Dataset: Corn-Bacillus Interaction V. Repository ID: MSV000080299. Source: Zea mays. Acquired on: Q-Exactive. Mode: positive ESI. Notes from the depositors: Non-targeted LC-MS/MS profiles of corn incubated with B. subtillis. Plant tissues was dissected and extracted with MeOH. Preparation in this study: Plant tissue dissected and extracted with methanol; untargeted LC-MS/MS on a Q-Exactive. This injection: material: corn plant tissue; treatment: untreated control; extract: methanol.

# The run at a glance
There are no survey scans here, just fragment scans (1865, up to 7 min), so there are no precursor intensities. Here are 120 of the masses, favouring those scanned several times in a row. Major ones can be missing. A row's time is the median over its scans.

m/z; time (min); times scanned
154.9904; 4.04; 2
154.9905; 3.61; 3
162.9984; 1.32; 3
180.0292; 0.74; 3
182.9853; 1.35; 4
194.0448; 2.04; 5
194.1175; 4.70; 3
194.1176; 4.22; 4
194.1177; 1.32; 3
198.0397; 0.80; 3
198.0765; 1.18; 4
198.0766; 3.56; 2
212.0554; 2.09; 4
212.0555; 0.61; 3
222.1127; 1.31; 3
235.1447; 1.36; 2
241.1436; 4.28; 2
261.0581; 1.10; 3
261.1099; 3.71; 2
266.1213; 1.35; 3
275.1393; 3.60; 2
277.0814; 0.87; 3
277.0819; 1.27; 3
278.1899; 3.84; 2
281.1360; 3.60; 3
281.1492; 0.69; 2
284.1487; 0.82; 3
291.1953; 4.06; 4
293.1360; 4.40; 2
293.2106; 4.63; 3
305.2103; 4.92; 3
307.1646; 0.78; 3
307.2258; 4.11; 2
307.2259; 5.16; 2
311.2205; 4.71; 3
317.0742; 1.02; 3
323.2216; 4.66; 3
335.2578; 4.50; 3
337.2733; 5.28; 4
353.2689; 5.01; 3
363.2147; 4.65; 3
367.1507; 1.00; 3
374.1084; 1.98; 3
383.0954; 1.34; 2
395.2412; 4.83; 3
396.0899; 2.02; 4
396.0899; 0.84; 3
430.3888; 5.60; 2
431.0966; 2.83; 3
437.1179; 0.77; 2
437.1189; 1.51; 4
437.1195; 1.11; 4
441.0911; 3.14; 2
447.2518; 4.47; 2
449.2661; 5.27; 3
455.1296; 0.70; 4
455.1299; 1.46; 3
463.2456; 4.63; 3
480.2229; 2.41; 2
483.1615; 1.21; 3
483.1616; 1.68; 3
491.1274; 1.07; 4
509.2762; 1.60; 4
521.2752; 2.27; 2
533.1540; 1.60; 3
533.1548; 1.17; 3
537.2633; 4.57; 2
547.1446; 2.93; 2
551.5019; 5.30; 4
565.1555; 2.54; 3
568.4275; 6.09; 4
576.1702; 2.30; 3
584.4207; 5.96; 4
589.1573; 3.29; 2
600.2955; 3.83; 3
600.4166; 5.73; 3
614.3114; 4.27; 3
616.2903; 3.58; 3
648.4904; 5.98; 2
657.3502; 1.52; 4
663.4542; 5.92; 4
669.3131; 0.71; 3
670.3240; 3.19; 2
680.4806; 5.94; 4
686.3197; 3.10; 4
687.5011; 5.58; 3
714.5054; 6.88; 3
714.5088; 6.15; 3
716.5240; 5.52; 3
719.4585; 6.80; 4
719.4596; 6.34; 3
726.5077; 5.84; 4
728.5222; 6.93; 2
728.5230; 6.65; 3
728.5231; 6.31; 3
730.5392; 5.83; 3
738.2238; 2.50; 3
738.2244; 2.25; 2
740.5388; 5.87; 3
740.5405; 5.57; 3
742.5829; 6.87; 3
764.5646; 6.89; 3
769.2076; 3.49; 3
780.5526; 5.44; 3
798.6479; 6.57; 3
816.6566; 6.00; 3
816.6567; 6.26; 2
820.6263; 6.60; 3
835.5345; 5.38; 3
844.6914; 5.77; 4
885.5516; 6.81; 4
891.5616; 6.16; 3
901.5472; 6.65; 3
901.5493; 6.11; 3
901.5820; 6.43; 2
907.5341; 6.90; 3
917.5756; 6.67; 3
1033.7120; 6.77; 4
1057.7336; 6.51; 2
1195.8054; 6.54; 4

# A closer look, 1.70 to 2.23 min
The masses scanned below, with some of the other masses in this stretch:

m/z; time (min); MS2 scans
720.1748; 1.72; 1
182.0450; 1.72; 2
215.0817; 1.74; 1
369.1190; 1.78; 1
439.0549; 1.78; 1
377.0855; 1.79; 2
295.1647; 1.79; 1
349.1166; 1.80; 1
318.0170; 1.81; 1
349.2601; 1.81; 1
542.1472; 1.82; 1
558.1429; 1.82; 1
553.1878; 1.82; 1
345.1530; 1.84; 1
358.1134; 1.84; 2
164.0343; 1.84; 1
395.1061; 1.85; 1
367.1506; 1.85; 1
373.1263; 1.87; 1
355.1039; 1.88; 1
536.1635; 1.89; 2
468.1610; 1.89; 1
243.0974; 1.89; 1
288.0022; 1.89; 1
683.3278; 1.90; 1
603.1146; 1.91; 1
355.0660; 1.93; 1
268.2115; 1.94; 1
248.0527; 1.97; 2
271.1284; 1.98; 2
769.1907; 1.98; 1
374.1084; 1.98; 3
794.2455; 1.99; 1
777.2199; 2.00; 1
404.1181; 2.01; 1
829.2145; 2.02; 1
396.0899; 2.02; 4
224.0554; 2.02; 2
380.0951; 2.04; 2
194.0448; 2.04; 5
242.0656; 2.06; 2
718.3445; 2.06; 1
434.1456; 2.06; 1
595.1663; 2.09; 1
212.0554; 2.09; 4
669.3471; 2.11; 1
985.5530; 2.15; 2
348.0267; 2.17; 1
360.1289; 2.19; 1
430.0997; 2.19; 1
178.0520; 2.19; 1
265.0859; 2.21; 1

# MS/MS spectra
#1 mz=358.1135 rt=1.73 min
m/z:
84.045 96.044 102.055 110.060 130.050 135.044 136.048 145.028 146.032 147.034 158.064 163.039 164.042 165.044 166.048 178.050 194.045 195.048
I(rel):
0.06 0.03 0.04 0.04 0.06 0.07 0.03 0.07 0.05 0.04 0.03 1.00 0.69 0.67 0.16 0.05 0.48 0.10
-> Composition C15H20NO9+; not identified further.

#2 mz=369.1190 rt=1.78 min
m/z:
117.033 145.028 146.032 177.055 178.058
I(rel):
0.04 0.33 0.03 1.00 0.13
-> Formula candidates: C18H17N4O5+ 0.47. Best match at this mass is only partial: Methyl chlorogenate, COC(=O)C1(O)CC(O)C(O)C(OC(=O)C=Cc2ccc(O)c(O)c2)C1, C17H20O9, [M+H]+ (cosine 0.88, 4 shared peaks).

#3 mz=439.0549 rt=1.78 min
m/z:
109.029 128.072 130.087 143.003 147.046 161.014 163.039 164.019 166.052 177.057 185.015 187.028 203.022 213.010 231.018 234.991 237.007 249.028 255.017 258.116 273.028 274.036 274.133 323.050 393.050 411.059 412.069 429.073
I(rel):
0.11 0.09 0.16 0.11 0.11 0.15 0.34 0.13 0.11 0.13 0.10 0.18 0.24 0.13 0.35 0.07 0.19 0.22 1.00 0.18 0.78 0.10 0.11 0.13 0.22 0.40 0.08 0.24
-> Likely metal adduct ion. Confidence 0.85.

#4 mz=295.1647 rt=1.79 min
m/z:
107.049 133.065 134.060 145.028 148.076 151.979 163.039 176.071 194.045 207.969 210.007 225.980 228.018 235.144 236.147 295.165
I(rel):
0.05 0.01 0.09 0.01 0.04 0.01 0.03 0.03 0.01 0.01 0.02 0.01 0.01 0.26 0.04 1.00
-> Tentatively H-Tyr-Leu-OH, CC(C)CC(NC(=O)C(N)Cc1ccc(O)cc1)C(=O)O or a related isomer (C15H22N2O4, [M+H]+). A better scan would help confirm this. Confidence 0.61.
Chance of each structure for C15H22N2O4 [M+H]+: 5% H-Tyr-Leu-OH, CC(C)CC(NC(=O)C(N)Cc1ccc(O)cc1)C(=O)O | 5% H-Tyr-Ile-OH, CCC(C)C(NC(=O)C(N)Cc1ccc(O)cc1)C(=O)O | 3% CCCCC(NC(=O)C(N)Cc1ccc(O)cc1)C(=O)O | 87% other
Peaks: 107.049 C7H7O+ (loss of C8H16N2O3) | 134.060 C8H8NO+ (loss of C7H15NO3) | 148.076 C9H10NO+ (loss of C6H13NO3) | 163.039 C9H7O3+ (loss of C6H16N2O) | 176.071 C10H10NO2+ (loss of C5H13NO2) | 235.144 C13H19N2O2+ (loss of C2H4O2) | 295.165 precursor

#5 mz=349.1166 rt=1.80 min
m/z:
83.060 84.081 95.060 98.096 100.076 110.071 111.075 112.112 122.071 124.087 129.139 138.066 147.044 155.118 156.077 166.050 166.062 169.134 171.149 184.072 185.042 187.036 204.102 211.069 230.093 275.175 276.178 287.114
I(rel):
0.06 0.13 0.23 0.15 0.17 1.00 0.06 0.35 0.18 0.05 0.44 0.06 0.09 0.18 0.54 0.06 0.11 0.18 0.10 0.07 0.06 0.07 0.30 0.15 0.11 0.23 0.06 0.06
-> Fragments with one fitting formula: 129.139 C7H17N2+, 112.112 C7H14N+, 98.096 C6H12N+, 95.060 C5H7N2+, 84.081 C5H10N+, 83.060 C4H7N2+. Formula candidates: C15H18ClN6O2+ 0.11.

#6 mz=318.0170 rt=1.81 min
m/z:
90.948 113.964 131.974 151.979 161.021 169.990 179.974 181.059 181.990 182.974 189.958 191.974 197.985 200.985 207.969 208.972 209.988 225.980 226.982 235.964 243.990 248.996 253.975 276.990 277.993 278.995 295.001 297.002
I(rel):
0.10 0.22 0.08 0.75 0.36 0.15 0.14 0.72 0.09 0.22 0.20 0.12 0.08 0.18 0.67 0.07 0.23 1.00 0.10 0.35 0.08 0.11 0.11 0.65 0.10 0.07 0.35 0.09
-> Likely iron adduct ion: FeC12H12N3O4+. Confidence 0.87.

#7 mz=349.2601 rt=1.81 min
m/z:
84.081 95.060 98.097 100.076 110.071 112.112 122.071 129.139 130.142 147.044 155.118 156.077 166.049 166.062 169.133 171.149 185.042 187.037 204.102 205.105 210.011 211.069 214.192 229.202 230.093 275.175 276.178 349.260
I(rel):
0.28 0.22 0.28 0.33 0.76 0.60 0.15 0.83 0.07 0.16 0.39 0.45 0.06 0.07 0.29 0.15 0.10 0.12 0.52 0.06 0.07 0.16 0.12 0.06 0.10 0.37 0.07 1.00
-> Fragments with one fitting formula: 129.139 C7H17N2+, 112.112 C7H14N+, 98.097 C6H12N+, 95.060 C5H7N2+, 84.081 C5H10N+. Often a marker: 84.081 (lysine or pipecolate immonium); isomers are possible. Formula candidates: C19H33N4O2+ 0.14.

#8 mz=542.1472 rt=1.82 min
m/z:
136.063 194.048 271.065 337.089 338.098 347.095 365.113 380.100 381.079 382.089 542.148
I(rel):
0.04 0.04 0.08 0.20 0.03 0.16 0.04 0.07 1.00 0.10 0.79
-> Ion C21H29NNaO14+, likely [M+Na]+ of C21H29NO14; structure open. Confidence 0.85.
Peaks: 271.065 C8H15O10+ | 337.089 C14H18NaO8+ | 380.100 C17H18NO9+ | 542.148 precursor

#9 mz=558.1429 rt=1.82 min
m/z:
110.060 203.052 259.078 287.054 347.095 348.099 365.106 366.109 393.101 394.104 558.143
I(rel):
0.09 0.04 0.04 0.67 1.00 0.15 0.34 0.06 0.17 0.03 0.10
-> Ion C21H29NNaO15+, likely [M+Na]+ of C21H29NO15; structure open. Confidence 0.89.
Chance of each structure for C21H29NO15 [M+Na]+: 9% COc1ccc2c(c1)OC(OC1OC(COC3OC(CO)C(O)C(O)C3O)C(O)C(O)C1O)C(=O)N2O (in silico) | 7% COc1ccc2c(c1)OC(OC1OC(CO)C(OC3OC(CO)C(O)C(O)C3O)C(O)C1O)C(=O)N2O (in silico) | 4% DIBOA dihexose, COc1ccc2c(c1)OC(OC1OC(CO)C(O)C(OC3OC(CO)C(O)C(O)C3O)C1O)C(=O)N2O | 80% other
Peaks: 110.060 C6H8NO+ | 203.052 C6H12NaO6+ | 259.078 C9H16NaO7+ | 347.095 C12H20NaO10+ | 558.143 precursor

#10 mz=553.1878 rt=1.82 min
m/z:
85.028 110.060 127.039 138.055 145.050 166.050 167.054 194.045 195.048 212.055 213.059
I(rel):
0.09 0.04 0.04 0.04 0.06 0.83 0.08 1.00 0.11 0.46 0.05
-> Comes out with scan 9, and the two masses fit one molecule, C21H29NO15, as [M+Na]+ there and [M+NH4]+ here. Tentatively DIBOA dihexose, COc1ccc2c(c1)OC(OC1OC(CO)C(O)C(OC3OC(CO)C(O)C(O)C3O)C1O)C(=O)N2O or a related isomer (C21H29NO15, [M+NH4]+). Confidence 0.53.
Chance of each structure for C21H29NO15 [M+NH4]+: 26% DIBOA dihexose, COc1ccc2c(c1)OC(OC1OC(CO)C(O)C(OC3OC(CO)C(O)C(O)C3O)C1O)C(=O)N2O | 13% COc1ccc2c(c1)OC(OC1OC(CO)C(O)C(O)C1O)C(=O)N2OC1OC(CO)C(O)C(O)C1O | 5% COc1ccc2c(c1)OC(OC1OC(COC3OC(CO)C(O)C(O)C3O)C(O)C(O)C1O)C(=O)N2O (in silico) | 3% COc1ccc2c(c1)OC(OC1OC(CO)C(OC3OC(CO)C(O)C(O)C3O)C(O)C1O)C(=O)N2O (in silico) | 3% DIMBOA + O-Hex-Hex, COc1ccc2c(c1)OC(OC1OC(CO)C(O)C(O)C1OC1OC(CO)C(O)C(O)C1O)C(=O)N2O (in silico) | 50% other
Peaks: 85.028 C4H5O2+ | 127.039 C6H7O3+ | 145.050 C6H9O4+ | 166.050 C8H8NO3+ | 194.045 C9H8NO4+ | 212.055 C9H10NO5+

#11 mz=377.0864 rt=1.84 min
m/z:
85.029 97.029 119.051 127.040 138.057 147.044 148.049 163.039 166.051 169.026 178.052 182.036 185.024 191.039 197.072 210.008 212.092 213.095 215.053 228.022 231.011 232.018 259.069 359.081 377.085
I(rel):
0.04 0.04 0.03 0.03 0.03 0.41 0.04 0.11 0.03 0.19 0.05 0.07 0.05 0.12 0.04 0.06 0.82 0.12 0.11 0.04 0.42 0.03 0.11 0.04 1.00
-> Best ion formula, uncertain: C16H18NaO9+. Confidence 0.69.
Peaks: 85.029 C4H5O2+ | 97.029 C5H5O2+ | 147.044 C9H7O2+ | 163.039 C9H7O3+ | 169.026 C9H6NaO2+ | 215.053 C7H12NaO6+ (loss of C9H6O3) | 231.011 C6H8NaO8+ (loss of C10H10O) | 377.085 precursor

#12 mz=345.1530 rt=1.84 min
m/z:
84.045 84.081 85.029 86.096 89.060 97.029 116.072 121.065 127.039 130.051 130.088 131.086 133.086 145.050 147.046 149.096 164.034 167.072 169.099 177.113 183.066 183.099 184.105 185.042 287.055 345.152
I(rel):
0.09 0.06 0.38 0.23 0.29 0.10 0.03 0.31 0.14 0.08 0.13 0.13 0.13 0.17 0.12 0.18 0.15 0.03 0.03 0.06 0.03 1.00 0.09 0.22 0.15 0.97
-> Mass differences fit C6H10O5 to 183.099. Fragments with one fitting formula: 131.086 C10H11+, 97.029 C5H5O2+, 89.060 C4H9O2+, 86.096 C5H12N+, 85.029 C4H5O2+, 84.081 C5H10N+, 84.045 C4H6NO+. Often a marker: 89.060 (polyethylene glycol unit), 86.096 (leucine or isoleucine immonium); isomers are possible.

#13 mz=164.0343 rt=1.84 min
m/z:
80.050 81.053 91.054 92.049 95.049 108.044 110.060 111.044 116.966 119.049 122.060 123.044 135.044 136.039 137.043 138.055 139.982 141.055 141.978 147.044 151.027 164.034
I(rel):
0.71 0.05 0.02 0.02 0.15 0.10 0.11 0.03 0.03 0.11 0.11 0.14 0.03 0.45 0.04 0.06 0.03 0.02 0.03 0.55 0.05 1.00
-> Best ion formula, uncertain: C8H6NO3+. Confidence 0.78.
Peaks: 80.050 C5H6N+ (loss of C3O3) | 108.044 C6H6NO+ (loss of C2O2) | 136.039 C7H6NO2+ (loss of CO) | 164.034 precursor

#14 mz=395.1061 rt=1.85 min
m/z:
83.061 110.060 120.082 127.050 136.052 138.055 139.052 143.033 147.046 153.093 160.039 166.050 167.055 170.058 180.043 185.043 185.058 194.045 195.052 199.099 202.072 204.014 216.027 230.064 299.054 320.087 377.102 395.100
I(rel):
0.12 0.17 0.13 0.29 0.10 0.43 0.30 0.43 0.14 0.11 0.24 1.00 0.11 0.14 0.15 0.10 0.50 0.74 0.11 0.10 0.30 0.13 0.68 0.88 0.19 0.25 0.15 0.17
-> Fragments with one fitting formula: 127.050 C5H7N2O2+, 110.060 C6H8NO+, 83.061 C4H7N2+.

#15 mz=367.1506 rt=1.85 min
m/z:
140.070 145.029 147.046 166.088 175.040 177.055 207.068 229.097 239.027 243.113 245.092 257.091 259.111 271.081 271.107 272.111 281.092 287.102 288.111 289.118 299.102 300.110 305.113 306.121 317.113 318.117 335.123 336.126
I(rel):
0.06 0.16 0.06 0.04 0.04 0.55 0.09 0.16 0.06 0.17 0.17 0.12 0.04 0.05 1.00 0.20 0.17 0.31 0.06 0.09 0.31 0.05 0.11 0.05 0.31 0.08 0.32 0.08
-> Ion C17H23N2O7+, likely [M+H]+ of C17H22N2O7; structure open. Confidence 0.78.
Peaks: 140.070 C7H10NO2+ | 145.029 C9H5O2+ | 177.055 C10H9O3+ (loss of C7H14N2O4) | 229.097 C13H13N2O2+ (loss of C4H10O5) | 243.113 C14H15N2O2+ (loss of C3H8O5) | 245.092 C13H13N2O3+ (loss of C4H10O4) | 257.091 C14H13N2O3+ | 271.081 C12H15O7+ (loss of C5H8N2) | 271.107 C15H15N2O3+ | 281.092 C16H13N2O3+ | 287.102 C15H15N2O4+ | 289.118 C15H17N2O4+ (loss of C2H6O3) | 299.102 C16H15N2O4+ | 305.113 C15H17N2O5+ (loss of C2H6O2) | 317.113 C16H17N2O5+ | 335.123 C16H19N2O6+ (loss of CH4O)

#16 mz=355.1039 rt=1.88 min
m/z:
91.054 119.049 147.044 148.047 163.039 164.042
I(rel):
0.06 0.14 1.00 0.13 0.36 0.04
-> Best ion formula, uncertain: C16H19O9+. Confidence 0.54.
Chance of each structure for C16H18O9 [M+H]+: 6% O=C(C=Cc1ccc(O)c(O)c1)C1C(O)C(O)C(O)CC1(O)C(=O)O | 5% Chlorogenic Acid, O=C(C=Cc1ccc(O)c(O)c1)OC1CC(O)(C(=O)O)CC(O)C1O | 4% 1-Caffeoylquinic acid, O=C(C=Cc1ccc(O)c(O)c1)OC1(C(=O)O)CC(O)C(O)C(O)C1 | 85% other
Peaks: 91.054 C7H7+ | 119.049 C8H7O+ | 147.044 C9H7O2+ | 163.039 C9H7O3+ (loss of C7H12O6)

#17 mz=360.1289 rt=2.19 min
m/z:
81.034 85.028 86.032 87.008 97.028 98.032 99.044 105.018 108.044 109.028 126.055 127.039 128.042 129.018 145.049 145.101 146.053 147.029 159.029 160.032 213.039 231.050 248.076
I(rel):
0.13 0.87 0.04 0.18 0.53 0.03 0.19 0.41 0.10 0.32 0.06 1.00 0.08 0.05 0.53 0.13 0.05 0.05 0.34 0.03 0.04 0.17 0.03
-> Likely O=C(O)CC(=O)OCC1OC(Oc2ccccc2)C(O)C(O)C1O or a close isomer (C15H18O9, [M+NH4]+). Confidence 0.72.
Peaks: 81.034 C5H5O+ | 85.028 C4H5O2+ | 87.008 C3H3O3+ | 97.028 C5H5O2+ | 99.044 C5H7O2+ | 105.018 C3H5O4+ | 109.028 C6H5O2+ | 127.039 C6H7O3+ | 129.018 C5H5O4+ | 145.049 C6H9O4+ | 145.101 C11H13+ | 147.029 C5H7O5+ | 159.029 C6H7O5+ | 231.050 C9H11O7+ (loss of C6H11NO2)

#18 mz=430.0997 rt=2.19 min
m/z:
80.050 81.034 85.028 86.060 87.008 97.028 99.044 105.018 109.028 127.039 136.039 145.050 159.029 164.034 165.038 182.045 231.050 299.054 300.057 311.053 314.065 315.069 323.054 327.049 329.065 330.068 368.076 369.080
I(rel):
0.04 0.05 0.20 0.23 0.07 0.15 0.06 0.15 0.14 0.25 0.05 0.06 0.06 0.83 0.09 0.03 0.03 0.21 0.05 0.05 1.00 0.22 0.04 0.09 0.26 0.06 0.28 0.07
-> Ion C17H20NO12+, likely [M+H]+ of C17H19NO12; structure open. Confidence 0.89.
Chance of each structure for C17H19NO12 [M+H]+: 16% O=C(O)CC(=O)OCC1OC(OC2Oc3ccccc3N(O)C2=O)C(O)C(O)C1O (in silico) | 84% other
Peaks: 80.050 C5H6N+ | 81.034 C5H5O+ | 85.028 C4H5O2+ | 86.060 C4H8NO+ | 87.008 C3H3O3+ | 97.028 C5H5O2+ | 99.044 C5H7O2+ | 105.018 C3H5O4+ | 109.028 C6H5O2+ | 127.039 C6H7O3+ | 136.039 C7H6NO2+ | 145.050 C6H9O4+ | 159.029 C6H7O5+ | 164.034 C8H6NO3+ | 299.054 C16H11O6+ | 314.065 C16H12NO6+

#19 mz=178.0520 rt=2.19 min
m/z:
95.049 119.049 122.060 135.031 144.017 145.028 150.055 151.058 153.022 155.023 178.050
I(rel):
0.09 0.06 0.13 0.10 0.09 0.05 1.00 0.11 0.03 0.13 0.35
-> Ion C9H8NO3+, likely [M+H]+ of C9H7NO3; structure open. Confidence 0.87.
Peaks: 95.049 C6H7O+ (loss of C3HNO2) | 119.049 C8H7O+ (loss of CHNO2) | 122.060 C7H8NO+ (loss of C2O2) | 150.055 C8H8NO2+ (loss of CO) | 178.050 precursor

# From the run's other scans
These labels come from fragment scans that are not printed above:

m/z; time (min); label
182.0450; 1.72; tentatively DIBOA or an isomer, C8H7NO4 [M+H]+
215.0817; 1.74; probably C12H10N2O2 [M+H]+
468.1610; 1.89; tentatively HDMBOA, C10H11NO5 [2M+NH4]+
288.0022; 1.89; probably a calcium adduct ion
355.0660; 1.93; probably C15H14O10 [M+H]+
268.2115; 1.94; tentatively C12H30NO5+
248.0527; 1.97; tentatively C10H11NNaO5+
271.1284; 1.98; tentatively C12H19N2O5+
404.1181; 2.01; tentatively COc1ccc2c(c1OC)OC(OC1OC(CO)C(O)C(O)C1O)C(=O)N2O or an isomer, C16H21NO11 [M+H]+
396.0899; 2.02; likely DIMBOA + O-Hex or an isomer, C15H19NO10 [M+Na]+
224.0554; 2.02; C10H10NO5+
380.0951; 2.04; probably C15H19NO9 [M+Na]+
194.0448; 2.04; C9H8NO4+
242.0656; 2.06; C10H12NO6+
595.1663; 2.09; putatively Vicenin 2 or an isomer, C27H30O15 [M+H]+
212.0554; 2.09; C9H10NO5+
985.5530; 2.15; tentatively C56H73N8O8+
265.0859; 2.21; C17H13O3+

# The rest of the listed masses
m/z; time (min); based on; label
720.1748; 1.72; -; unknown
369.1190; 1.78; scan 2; unknown
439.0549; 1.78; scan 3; probably a metal adduct ion
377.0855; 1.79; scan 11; tentatively C16H18NaO9+
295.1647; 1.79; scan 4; tentatively H-Tyr-Leu-OH or an isomer, C15H22N2O4 [M+H]+
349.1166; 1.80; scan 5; unknown
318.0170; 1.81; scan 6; probably an iron adduct ion
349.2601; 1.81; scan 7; unknown
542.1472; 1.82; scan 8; probably C21H29NO14 [M+Na]+
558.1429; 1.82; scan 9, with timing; probably [M+Na]+ of the molecule that gives 553.1878 (tentatively DIBOA dihexose or an isomer)
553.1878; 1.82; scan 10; tentatively DIBOA dihexose or an isomer, C21H29NO15 [M+NH4]+
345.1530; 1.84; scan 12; unknown
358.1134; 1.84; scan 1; probably C15H20NO9+
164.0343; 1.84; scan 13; tentatively C8H6NO3+
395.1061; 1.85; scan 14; unknown
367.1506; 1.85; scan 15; probably C17H22N2O7 [M+H]+
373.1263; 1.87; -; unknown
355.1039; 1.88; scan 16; tentatively C16H19O9+
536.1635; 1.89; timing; probably [M+H]+ of the molecule that gives 553.1878 (tentatively DIBOA dihexose or an isomer)
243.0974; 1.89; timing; probably [M+NH4]+ of the molecule that gives 468.1610 (tentatively HDMBOA)
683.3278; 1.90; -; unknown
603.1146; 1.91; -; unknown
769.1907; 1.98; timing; probably [2M+Na]+ of the molecule that gives 396.0899 (likely DIMBOA + O-Hex or an isomer)
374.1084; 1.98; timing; probably [M+H]+ of the molecule that gives 396.0899 (likely DIMBOA + O-Hex or an isomer)
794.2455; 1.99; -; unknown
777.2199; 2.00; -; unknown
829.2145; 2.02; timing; probably [2M+Na]+ of the molecule that gives 404.1181 (C16H21NO11)
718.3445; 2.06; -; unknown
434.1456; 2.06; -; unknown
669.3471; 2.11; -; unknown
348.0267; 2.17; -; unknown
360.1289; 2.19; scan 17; likely O=C(O)CC(=O)OCC1OC(Oc2ccccc2)C(O)C(O)C1O or an isomer, C15H18O9 [M+NH4]+
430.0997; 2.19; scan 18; probably C17H19NO12 [M+H]+
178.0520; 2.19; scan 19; probably C9H7NO3 [M+H]+

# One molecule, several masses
- At 1.82 min, 3 masses probably come from one molecule, tentatively DIBOA dihexose or an isomer (C21H29NO15): 553.1878 [M+NH4]+, 536.1635 [M+H]+ and 558.1429 [M+Na]+.
- At 1.89 min, 2 masses probably come from one molecule, tentatively HDMBOA (C10H11NO5): 468.1610 [2M+NH4]+ and 243.0974 [M+NH4]+.
- At 2.01 min, 2 masses probably come from one molecule, tentatively COc1ccc2c(c1OC)OC(OC1OC(CO)C(O)C(O)C1O)C(=O)N2O or an isomer (C16H21NO11): 404.1181 [M+H]+ and 829.2145 [2M+Na]+.
- At 2.02 min, 3 masses probably come from one molecule, likely DIMBOA + O-Hex or an isomer (C15H19NO10): 396.0899 [M+Na]+, 374.1084 [M+H]+ and 769.1907 [2M+Na]+.